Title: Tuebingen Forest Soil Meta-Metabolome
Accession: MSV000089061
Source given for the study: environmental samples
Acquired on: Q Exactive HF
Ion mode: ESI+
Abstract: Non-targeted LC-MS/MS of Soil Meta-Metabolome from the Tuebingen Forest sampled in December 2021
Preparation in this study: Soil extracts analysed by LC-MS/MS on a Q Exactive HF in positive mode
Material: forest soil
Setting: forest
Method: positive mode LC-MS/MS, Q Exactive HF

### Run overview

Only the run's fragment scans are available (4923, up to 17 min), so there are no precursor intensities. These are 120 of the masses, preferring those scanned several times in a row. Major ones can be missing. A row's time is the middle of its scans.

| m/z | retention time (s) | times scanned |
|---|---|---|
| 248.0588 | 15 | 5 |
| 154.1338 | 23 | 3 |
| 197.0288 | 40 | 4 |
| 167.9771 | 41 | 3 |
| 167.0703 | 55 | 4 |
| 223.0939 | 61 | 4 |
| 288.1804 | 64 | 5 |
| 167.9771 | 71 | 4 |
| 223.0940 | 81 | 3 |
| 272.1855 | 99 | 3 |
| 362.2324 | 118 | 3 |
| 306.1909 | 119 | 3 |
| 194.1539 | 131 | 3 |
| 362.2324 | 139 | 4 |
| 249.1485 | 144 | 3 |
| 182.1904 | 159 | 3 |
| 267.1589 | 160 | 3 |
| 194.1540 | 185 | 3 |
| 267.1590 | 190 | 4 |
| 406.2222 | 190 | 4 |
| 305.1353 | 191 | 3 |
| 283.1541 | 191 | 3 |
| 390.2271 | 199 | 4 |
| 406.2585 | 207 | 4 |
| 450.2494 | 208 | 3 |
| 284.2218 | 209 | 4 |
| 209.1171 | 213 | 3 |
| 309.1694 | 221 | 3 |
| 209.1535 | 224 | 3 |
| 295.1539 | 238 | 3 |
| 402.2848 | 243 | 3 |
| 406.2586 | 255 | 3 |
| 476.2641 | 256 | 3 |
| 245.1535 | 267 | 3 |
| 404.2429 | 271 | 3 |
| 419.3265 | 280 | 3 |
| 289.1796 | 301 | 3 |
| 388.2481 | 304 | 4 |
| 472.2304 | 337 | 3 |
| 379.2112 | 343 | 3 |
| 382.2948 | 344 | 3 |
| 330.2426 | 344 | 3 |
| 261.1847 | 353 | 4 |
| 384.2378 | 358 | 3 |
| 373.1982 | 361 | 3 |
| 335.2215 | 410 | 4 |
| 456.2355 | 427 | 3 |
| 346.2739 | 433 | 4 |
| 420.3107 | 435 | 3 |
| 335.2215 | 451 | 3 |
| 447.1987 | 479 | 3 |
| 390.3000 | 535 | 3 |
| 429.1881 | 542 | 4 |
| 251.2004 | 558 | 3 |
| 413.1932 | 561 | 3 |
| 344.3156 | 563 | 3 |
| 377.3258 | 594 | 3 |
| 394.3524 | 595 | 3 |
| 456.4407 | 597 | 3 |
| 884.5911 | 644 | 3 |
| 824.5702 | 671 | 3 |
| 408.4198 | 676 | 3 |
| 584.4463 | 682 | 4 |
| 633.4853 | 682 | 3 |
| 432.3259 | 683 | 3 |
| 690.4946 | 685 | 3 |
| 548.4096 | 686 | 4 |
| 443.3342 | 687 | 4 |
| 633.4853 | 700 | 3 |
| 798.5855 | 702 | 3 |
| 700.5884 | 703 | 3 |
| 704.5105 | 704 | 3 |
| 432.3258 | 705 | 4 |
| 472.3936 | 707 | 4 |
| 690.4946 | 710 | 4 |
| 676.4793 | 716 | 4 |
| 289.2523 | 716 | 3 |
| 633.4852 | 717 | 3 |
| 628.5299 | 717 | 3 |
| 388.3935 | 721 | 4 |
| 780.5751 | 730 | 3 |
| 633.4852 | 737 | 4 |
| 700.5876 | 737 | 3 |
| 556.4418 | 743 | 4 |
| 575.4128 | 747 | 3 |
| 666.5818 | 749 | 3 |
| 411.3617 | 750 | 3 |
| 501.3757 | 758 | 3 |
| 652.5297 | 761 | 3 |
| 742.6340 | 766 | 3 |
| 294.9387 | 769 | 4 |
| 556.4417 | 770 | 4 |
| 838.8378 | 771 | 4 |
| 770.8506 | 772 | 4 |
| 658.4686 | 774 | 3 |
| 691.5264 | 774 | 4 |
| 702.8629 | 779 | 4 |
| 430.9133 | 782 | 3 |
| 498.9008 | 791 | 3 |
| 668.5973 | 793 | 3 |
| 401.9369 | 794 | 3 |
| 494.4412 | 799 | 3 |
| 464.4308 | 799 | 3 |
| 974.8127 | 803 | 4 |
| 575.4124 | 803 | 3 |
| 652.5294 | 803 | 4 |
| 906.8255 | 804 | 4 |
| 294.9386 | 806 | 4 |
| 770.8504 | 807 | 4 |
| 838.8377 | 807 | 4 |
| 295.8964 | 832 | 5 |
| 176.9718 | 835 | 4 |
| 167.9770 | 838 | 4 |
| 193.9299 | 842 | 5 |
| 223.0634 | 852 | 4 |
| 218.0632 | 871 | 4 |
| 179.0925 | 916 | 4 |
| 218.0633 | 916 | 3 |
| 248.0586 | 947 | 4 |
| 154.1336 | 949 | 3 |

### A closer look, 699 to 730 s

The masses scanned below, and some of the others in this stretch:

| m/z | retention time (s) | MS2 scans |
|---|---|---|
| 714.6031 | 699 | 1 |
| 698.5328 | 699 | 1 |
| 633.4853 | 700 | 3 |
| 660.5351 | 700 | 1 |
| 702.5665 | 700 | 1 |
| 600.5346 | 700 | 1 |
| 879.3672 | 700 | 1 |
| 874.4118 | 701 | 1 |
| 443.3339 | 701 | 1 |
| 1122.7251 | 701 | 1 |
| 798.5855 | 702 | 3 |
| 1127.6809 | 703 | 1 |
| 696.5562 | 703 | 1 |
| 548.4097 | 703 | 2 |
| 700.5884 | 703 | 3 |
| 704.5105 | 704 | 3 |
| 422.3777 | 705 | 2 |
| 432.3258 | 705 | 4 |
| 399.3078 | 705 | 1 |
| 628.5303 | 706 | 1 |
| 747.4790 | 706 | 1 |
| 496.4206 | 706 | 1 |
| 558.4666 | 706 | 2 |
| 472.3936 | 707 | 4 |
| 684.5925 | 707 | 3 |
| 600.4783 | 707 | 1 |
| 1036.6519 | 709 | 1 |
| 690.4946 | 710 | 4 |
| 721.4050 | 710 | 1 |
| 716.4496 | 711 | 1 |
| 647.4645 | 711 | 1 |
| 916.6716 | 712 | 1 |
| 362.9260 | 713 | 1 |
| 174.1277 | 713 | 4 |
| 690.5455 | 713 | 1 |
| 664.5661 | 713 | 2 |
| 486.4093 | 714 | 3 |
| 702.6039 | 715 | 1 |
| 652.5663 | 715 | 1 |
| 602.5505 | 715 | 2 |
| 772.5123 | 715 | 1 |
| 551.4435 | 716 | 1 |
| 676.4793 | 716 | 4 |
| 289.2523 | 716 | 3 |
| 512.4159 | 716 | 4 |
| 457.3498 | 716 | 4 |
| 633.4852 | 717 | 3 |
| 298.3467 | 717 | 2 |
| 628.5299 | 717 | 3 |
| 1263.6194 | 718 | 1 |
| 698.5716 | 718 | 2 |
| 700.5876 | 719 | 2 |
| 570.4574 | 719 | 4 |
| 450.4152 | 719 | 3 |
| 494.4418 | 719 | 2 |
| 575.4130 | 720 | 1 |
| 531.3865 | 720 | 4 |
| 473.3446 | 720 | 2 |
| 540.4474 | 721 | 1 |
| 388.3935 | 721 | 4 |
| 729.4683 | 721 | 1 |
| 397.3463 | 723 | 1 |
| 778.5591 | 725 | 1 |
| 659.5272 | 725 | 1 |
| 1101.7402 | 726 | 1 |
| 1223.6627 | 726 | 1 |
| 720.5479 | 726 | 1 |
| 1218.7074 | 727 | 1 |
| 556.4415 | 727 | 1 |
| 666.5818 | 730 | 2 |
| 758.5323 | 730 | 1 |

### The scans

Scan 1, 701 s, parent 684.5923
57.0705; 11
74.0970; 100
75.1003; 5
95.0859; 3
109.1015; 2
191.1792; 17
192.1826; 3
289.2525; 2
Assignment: Best ion formula, uncertain: C44H78NO4+. (p = 0.59).
Fragment ions: m/z 57.0705 C4H9+ | m/z 191.1792 C14H23+

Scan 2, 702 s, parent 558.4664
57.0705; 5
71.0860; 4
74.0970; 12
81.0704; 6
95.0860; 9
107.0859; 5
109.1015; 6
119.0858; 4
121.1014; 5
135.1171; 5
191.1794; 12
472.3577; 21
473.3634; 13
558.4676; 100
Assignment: Fragments with one fitting formula: 119.0858 C9H11+, 109.1015 C8H13+, 107.0859 C8H11+, 95.0860 C7H11+, 81.0704 C6H9+, 74.0970 C4H12N+, 71.0860 C5H11+.

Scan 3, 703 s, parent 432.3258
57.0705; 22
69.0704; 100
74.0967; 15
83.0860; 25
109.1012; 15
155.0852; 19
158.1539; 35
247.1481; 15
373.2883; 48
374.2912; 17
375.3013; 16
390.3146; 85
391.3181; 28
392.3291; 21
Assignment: Fragments with one fitting formula: 158.1539 C9H20NO+, 109.1012 C8H13+, 83.0860 C6H11+, 74.0967 C4H12N+, 69.0704 C5H9+.

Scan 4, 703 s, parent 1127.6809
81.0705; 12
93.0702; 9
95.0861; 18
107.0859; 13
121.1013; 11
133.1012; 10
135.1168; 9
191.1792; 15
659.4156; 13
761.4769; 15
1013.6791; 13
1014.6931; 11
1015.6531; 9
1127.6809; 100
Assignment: Fragments with one fitting formula: 107.0859 C8H11+, 95.0861 C7H11+, 93.0702 C7H9+, 81.0705 C6H9+.

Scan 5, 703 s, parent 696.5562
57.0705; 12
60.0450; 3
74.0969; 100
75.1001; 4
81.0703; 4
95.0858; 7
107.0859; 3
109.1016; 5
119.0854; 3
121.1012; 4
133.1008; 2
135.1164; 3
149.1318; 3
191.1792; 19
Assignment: Formula candidates: C44H74NO5+, score 0.77. Assuming C44H74NO5+: assigned product ions: 191.1792 C14H23+, 109.1016 C8H13+, 95.0858 C7H11+, 57.0705 C4H9+.

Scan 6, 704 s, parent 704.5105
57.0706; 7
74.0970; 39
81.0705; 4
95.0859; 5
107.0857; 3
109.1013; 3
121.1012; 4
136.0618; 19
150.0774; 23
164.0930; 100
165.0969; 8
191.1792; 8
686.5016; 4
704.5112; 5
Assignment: Fragments with one fitting formula: 164.0930 C7H10N5+, 150.0774 C6H8N5+, 136.0618 C5H6N5+, 74.0970 C4H12N+.

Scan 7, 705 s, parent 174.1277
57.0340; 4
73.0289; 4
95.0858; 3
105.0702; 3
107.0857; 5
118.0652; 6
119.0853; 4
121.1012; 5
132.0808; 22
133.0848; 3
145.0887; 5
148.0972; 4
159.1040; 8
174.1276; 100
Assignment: C12H16N+; most likely C12H15N as [M+H]+. No structure assigned. (p = 0.85).
Fragment ions: m/z 95.0858 C7H11+ (loss of C5H5N) | m/z 105.0702 C8H9+ (loss of C4H7N) | m/z 107.0857 C8H11+ (loss of C4H5N) | m/z 118.0652 C8H8N+ (loss of C4H8) | m/z 119.0853 C9H11+ (loss of C3H5N) | m/z 132.0808 C9H10N+ (loss of C3H6) | m/z 159.1040 C11H13N+• | m/z 174.1276 C12H16N+ (precursor)
Structure candidates for C12H15N [M+H]+, most likely first: 2,2,4-Trimethyl-1,2-dihydroquinoline, CC1=CC(C)(C)Nc2ccccc21, p=0.44 | 4,4,6-trimethyl-1H-cyclohepta[b]pyrrole, CC1=CC(C)(C)c2cc[nH]c2C=C1, p=0.04 | 2,2,3-trimethyl-1H-quinoline, CC1=Cc2ccccc2NC1(C)C, p=0.03 | none of these, p=0.49

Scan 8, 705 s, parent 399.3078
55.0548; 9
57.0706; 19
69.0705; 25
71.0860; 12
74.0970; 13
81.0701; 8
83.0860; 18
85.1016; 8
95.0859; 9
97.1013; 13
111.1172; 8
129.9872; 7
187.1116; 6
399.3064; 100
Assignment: Fragments with one fitting formula: 111.1172 C8H15+, 97.1013 C7H13+, 95.0859 C7H11+, 85.1016 C6H13+, 83.0860 C6H11+, 81.0701 C6H9+, 71.0860 C5H11+.

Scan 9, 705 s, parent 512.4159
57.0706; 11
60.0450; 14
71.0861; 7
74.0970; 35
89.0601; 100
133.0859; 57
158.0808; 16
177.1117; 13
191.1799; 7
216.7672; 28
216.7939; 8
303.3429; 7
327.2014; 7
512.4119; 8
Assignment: Best ion formula, uncertain: C26H58NO8+. (p = 0.89). Class: Organooxygen compounds.
Fragment ions: m/z 57.0706 C4H9+ | m/z 71.0861 C5H11+ | m/z 89.0601 C4H9O2+ | m/z 158.0808 C7H12NO3+ | m/z 177.1117 C8H17O4+ | m/z 191.1799 C14H23+ | m/z 327.2014 C14H31O8+ | m/z 512.4119 C26H58NO8+ (precursor)

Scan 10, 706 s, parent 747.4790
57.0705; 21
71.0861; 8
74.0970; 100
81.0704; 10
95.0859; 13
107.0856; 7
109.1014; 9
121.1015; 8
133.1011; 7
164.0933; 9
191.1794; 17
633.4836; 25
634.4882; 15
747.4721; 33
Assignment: Fragments with one fitting formula: 164.0933 C7H10N5+, 109.1014 C8H13+, 107.0856 C8H11+, 95.0859 C7H11+, 81.0704 C6H9+, 74.0970 C4H12N+, 71.0861 C5H11+.

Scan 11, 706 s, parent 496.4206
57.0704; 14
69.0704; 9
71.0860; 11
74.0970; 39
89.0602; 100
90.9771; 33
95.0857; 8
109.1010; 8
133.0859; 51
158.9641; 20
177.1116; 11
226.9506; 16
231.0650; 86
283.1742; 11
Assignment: Best ion formula, uncertain: C26H58NO7+. This spectrum alone may not be enough to confirm it. (p = 0.77).
Fragment ions: m/z 57.0704 C4H9+ | m/z 69.0704 C5H9+ | m/z 71.0860 C5H11+ | m/z 95.0857 C7H11+ | m/z 109.1010 C8H13+

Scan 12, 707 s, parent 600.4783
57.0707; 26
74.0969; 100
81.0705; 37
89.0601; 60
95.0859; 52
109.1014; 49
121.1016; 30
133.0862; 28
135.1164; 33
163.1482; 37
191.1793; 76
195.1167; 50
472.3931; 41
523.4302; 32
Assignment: Fragments with one fitting formula: 163.1482 C12H19+, 109.1014 C8H13+, 95.0859 C7H11+, 89.0601 C4H9O2+, 81.0705 C6H9+, 74.0969 C4H12N+.

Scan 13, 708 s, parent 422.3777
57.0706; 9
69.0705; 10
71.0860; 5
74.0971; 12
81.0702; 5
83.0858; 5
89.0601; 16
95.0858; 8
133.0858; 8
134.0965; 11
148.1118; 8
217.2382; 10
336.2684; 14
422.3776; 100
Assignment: Composition C30H48N+; not identified further. (p = 0.97). Class: Benzene and substituted derivatives. This scan alone may not settle the call.
Fragment ions: m/z 57.0706 C4H9+ | m/z 69.0705 C5H9+ | m/z 71.0860 C5H11+ | m/z 74.0971 C4H12N+ | m/z 81.0702 C6H9+ | m/z 83.0858 C6H11+ | m/z 95.0858 C7H11+ | m/z 134.0965 C9H12N+ | m/z 148.1118 C10H14N+ | m/z 336.2684 C24H34N+ (loss of C6H14) | m/z 422.3776 C30H48N+ (precursor)

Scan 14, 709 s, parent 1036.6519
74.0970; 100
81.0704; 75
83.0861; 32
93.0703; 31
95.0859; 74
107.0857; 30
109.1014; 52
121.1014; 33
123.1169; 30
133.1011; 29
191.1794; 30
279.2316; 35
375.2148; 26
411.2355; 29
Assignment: Fragments with one fitting formula: 109.1014 C8H13+, 107.0857 C8H11+, 95.0859 C7H11+, 93.0703 C7H9+, 83.0861 C6H11+, 81.0704 C6H9+, 74.0970 C4H12N+.

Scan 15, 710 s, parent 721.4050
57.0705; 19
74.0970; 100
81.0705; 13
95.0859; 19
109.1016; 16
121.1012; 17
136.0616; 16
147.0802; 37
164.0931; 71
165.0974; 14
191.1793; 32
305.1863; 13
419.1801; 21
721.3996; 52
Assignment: Fragments with one fitting formula: 164.0931 C7H10N5+, 136.0616 C5H6N5+, 109.1016 C8H13+, 95.0859 C7H11+, 74.0970 C4H12N+.

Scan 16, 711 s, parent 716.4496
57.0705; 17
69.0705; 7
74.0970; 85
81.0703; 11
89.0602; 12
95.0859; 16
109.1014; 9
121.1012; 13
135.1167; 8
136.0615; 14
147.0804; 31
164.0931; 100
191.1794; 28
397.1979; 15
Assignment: Fragments with one fitting formula: 164.0931 C7H10N5+, 109.1014 C8H13+, 95.0859 C7H11+, 89.0602 C4H9O2+, 81.0703 C6H9+, 74.0970 C4H12N+.

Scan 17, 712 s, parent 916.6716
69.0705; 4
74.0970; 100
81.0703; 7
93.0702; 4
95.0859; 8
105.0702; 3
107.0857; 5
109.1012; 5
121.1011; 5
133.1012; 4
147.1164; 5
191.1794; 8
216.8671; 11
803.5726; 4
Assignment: Fragments with one fitting formula: 95.0859 C7H11+, 81.0703 C6H9+, 74.0970 C4H12N+.

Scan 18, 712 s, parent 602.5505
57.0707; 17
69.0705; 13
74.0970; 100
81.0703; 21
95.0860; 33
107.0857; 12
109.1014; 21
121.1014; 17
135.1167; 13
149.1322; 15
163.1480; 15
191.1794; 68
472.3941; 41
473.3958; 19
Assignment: Fragments with one fitting formula: 163.1480 C12H19+, 109.1014 C8H13+, 107.0857 C8H11+, 95.0860 C7H11+, 81.0703 C6H9+, 74.0970 C4H12N+.

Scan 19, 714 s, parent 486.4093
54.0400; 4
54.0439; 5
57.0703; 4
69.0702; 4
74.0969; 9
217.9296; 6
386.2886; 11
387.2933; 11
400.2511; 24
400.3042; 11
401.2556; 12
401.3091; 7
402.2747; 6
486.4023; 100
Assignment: Fragments with one fitting formula: 74.0969 C4H12N+, 69.0702 C5H9+, 57.0703 C4H9+.

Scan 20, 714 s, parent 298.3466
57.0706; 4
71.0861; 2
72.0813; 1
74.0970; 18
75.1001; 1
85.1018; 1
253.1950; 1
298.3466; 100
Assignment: Composition C20H44N+; not identified further. (p = 1.00). Class: Organonitrogen compounds.
Fragment ions: m/z 57.0706 C4H9+ | m/z 71.0861 C5H11+ | m/z 72.0813 C4H10N+ | m/z 74.0970 C4H12N+ | m/z 85.1018 C6H13+ | m/z 298.3466 C20H44N+ (precursor)

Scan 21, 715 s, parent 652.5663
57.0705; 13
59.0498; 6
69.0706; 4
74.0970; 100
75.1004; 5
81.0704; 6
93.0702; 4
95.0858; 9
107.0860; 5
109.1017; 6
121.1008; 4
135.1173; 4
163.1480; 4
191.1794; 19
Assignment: Formula candidates: C43H74NO3+, score 0.70. Assuming C43H74NO3+: fragments: 191.1794 C14H23+, 109.1017 C8H13+, 107.0860 C8H11+, 95.0858 C7H11+, 81.0704 C6H9+, 74.0970 C4H12N+, 59.0498 C3H7O+, 57.0705 C4H9+.

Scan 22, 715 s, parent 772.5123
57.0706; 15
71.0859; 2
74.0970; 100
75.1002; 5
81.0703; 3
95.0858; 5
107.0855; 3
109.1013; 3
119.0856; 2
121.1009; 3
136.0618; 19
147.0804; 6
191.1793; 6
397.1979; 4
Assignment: Fragments with one fitting formula: 136.0618 C5H6N5+, 74.0970 C4H12N+.

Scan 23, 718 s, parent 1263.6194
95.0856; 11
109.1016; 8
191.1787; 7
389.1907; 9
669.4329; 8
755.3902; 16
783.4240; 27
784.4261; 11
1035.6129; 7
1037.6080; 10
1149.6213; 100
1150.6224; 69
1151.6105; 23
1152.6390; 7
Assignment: Fragments with one fitting formula: 109.1016 C8H13+, 95.0856 C7H11+.

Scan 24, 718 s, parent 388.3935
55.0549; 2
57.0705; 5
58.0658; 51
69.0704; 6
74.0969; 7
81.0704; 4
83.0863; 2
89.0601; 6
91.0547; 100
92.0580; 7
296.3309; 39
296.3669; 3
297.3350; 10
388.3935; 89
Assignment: [M]+ of C27H50N: N-Benzyldimethylstearyl ammonium, CCCCCCCCCCCCCCCCCC[N+](C)(C)Cc1ccccc1, or an isomer much like it. (p = 0.94). Class: Benzene and substituted derivatives.
Fragment ions: m/z 57.0705 C4H9+ | m/z 58.0658 C3H8N+ | m/z 69.0704 C5H9+ | m/z 74.0969 C4H12N+ | m/z 91.0547 C7H7+ | m/z 296.3309 C20H42N+ (loss of C7H8) | m/z 388.3935 C27H50N+ (precursor)

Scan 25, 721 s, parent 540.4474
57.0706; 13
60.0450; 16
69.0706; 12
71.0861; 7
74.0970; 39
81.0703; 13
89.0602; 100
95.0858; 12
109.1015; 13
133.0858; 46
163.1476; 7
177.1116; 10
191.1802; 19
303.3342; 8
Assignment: Best ion formula, uncertain: C28H62NO8+. (p = 0.86). Class: Organooxygen compounds. This scan alone may not settle the call.
Fragment ions: m/z 57.0706 C4H9+ | m/z 69.0706 C5H9+ | m/z 71.0861 C5H11+ | m/z 81.0703 C6H9+ | m/z 95.0858 C7H11+ | m/z 109.1015 C8H13+ | m/z 163.1476 C12H19+ | m/z 191.1802 C14H23+

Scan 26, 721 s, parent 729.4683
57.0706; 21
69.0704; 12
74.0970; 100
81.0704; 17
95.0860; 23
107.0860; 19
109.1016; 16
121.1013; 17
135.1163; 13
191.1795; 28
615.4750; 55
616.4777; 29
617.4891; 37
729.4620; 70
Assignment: Fragments with one fitting formula: 109.1016 C8H13+, 107.0860 C8H11+, 95.0860 C7H11+, 81.0704 C6H9+, 74.0970 C4H12N+, 69.0704 C5H9+.

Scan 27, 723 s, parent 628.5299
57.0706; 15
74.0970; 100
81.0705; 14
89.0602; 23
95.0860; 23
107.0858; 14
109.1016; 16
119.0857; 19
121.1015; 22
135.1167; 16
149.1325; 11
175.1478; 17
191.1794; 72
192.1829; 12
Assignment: Composition C40H70NO4+; not identified further. (p = 0.96).
Fragment ions: m/z 57.0706 C4H9+ | m/z 81.0705 C6H9+ | m/z 95.0860 C7H11+ | m/z 107.0858 C8H11+ | m/z 109.1016 C8H13+ | m/z 119.0857 C9H11+ | m/z 149.1325 C11H17+ | m/z 175.1478 C13H19+ | m/z 191.1794 C14H23+

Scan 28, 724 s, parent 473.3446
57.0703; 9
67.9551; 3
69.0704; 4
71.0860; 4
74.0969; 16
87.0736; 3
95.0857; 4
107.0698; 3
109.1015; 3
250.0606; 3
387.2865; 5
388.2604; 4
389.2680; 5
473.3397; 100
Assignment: Fragments with one fitting formula: 109.1015 C8H13+, 95.0857 C7H11+, 74.0969 C4H12N+, 71.0860 C5H11+, 69.0704 C5H9+, 57.0703 C4H9+.

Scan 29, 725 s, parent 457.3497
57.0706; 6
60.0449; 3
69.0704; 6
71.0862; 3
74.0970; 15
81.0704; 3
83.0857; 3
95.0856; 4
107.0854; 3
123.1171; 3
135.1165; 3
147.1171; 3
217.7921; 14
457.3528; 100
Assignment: C24H50NaO6+; most likely C24H50O6 as [M+Na]+. No structure assigned. Another ion of the same compound would help confirm this. (p = 0.82).
Fragment ions: m/z 57.0706 C4H9+ | m/z 69.0704 C5H9+ | m/z 71.0862 C5H11+ | m/z 81.0704 C6H9+ | m/z 83.0857 C6H11+ | m/z 95.0856 C7H11+ | m/z 107.0854 C8H11+ | m/z 457.3528 C24H50NaO6+ (precursor)

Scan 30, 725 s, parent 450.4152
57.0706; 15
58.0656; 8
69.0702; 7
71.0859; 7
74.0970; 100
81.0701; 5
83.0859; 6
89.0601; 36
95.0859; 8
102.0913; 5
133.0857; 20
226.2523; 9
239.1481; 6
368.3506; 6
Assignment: Best ion formula, uncertain: C25H56NO5+. (p = 0.66).
Fragment ions: m/z 57.0706 C4H9+ | m/z 69.0702 C5H9+ | m/z 71.0859 C5H11+ | m/z 81.0701 C6H9+ | m/z 83.0859 C6H11+ | m/z 95.0859 C7H11+

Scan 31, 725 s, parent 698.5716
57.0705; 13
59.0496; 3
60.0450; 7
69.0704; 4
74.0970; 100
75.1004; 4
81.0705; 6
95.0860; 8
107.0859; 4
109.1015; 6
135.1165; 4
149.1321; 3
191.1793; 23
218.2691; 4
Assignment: Formula candidates: C44H76NO5+, score 0.83. Assuming C44H76NO5+: fragments: 191.1793 C14H23+, 109.1015 C8H13+, 95.0860 C7H11+, 81.0705 C6H9+, 57.0705 C4H9+.

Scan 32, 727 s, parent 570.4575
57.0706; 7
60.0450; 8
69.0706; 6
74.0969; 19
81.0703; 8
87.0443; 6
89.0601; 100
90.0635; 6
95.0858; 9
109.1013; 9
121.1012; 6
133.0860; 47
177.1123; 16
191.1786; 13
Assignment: Best ion formula, uncertain: C29H64NO9+. (p = 0.83). Class: Organooxygen compounds.
Fragment ions: m/z 57.0706 C4H9+ | m/z 69.0706 C5H9+ | m/z 81.0703 C6H9+ | m/z 87.0443 C4H7O2+ | m/z 89.0601 C4H9O2+ | m/z 95.0858 C7H11+ | m/z 109.1013 C8H13+ | m/z 177.1123 C8H17O4+
Structure candidates for C29H60O9 [M+NH4]+, most likely first: CCCCCCCCCCCCCOCCOCCOCCOCCOCCOCCOCCOCCO, p=0.18 | none of these, p=0.82

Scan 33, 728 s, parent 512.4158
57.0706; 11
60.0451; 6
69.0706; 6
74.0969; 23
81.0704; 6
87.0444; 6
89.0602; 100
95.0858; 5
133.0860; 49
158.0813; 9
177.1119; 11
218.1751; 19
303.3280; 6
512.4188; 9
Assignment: Best ion formula, uncertain: C26H58NO8+. (p = 0.89). Class: Organooxygen compounds.
Fragment ions: m/z 57.0706 C4H9+ | m/z 69.0706 C5H9+ | m/z 81.0704 C6H9+ | m/z 87.0444 C4H7O2+ | m/z 89.0602 C4H9O2+ | m/z 95.0858 C7H11+ | m/z 158.0813 C7H12NO3+ | m/z 177.1119 C8H17O4+ | m/z 218.1751 C11H24NO3+ | m/z 512.4188 C26H58NO8+ (precursor)

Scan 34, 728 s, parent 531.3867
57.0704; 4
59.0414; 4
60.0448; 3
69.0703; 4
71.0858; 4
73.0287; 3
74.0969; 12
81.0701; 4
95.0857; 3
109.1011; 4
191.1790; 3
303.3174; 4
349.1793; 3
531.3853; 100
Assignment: C27H56NaO8+; most likely C27H56O8 as [M+Na]+. No structure assigned. (p = 0.90). Class: Organooxygen compounds. Another ion of the same compound would help confirm this.
Fragment ions: m/z 57.0704 C4H9+ | m/z 69.0703 C5H9+ | m/z 71.0858 C5H11+ | m/z 73.0287 C3H5O2+ | m/z 81.0701 C6H9+ | m/z 95.0857 C7H11+ | m/z 109.1011 C8H13+ | m/z 191.1790 C14H23+ | m/z 531.3853 C27H56NaO8+ (precursor)

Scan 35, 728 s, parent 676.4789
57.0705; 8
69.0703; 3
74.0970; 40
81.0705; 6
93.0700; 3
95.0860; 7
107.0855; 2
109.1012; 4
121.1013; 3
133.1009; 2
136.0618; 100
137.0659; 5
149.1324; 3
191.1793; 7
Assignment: Best ion formula, uncertain: C40H62N5O4+. (p = 0.78).
Fragment ions: m/z 57.0705 C4H9+ | m/z 74.0970 C4H12N+ | m/z 81.0705 C6H9+ | m/z 95.0860 C7H11+ | m/z 136.0618 C5H6N5+ | m/z 191.1793 C14H23+

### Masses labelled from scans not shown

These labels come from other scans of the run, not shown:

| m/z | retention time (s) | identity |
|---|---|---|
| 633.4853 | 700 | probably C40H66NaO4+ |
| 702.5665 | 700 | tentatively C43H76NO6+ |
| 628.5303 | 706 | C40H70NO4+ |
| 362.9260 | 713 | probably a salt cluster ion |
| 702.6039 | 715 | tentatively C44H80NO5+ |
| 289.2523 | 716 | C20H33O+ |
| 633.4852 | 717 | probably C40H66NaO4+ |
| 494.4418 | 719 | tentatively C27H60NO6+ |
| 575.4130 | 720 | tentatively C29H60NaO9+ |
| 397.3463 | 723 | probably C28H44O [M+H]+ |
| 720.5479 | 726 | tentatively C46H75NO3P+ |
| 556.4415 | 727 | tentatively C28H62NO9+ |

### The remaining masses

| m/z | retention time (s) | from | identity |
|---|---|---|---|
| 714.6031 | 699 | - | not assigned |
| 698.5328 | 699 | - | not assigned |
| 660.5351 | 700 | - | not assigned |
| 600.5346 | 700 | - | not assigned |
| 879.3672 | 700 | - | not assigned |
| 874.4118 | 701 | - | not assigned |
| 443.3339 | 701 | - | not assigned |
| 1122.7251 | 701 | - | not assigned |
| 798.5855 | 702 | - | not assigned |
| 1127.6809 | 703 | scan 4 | not assigned |
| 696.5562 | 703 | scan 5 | not assigned |
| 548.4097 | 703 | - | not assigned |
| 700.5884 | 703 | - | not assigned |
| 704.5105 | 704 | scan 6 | not assigned |
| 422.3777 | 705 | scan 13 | probably C30H48N+ |
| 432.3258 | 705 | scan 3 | not assigned |
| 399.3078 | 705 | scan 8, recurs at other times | not assigned (perhaps background, or a peak's tail) |
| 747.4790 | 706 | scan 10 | not assigned |
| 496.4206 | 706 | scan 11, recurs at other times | tentatively C26H58NO7+ (perhaps background, or a peak's tail) |
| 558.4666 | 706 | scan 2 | not assigned |
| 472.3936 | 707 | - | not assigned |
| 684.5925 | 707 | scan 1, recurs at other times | tentatively C44H78NO4+ (perhaps background, or a peak's tail) |
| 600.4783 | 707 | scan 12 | not assigned |
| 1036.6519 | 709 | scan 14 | not assigned |
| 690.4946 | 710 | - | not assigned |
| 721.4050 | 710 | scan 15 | not assigned |
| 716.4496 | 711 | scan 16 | not assigned |
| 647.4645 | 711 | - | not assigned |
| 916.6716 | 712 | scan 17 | not assigned |
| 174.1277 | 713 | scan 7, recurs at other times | probably C12H15N [M+H]+ (perhaps background, or a peak's tail) |
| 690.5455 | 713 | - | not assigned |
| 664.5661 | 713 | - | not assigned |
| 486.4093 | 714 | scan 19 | not assigned |
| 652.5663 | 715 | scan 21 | not assigned |
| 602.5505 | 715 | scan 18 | not assigned |
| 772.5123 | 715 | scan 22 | not assigned |
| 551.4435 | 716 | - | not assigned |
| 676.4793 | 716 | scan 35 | tentatively C40H62N5O4+ |
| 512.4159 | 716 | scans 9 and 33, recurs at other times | tentatively C26H58NO8+ (perhaps background, or a peak's tail) |
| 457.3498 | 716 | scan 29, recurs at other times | probably C24H50O6 [M+Na]+ (perhaps background, or a peak's tail) |
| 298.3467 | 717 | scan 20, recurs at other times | C20H44N+ (perhaps background, or a peak's tail) |
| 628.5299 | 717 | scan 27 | C40H70NO4+ |
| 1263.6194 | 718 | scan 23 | not assigned |
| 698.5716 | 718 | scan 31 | not assigned |
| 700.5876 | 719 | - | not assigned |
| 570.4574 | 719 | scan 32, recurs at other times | tentatively C29H64NO9+ (perhaps background, or a peak's tail) |
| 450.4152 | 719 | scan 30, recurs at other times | tentatively C25H56NO5+ (perhaps background, or a peak's tail) |
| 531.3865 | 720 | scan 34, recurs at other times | probably C27H56O8 [M+Na]+ (perhaps background, or a peak's tail) |
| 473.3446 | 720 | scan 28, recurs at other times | not assigned (perhaps background, or a peak's tail) |
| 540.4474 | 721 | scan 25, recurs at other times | tentatively C28H62NO8+ (perhaps background, or a peak's tail) |
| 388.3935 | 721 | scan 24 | N-Benzyldimethylstearyl ammonium or an isomer, C27H50N [M]+, usually a lab contaminant |
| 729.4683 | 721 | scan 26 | not assigned |
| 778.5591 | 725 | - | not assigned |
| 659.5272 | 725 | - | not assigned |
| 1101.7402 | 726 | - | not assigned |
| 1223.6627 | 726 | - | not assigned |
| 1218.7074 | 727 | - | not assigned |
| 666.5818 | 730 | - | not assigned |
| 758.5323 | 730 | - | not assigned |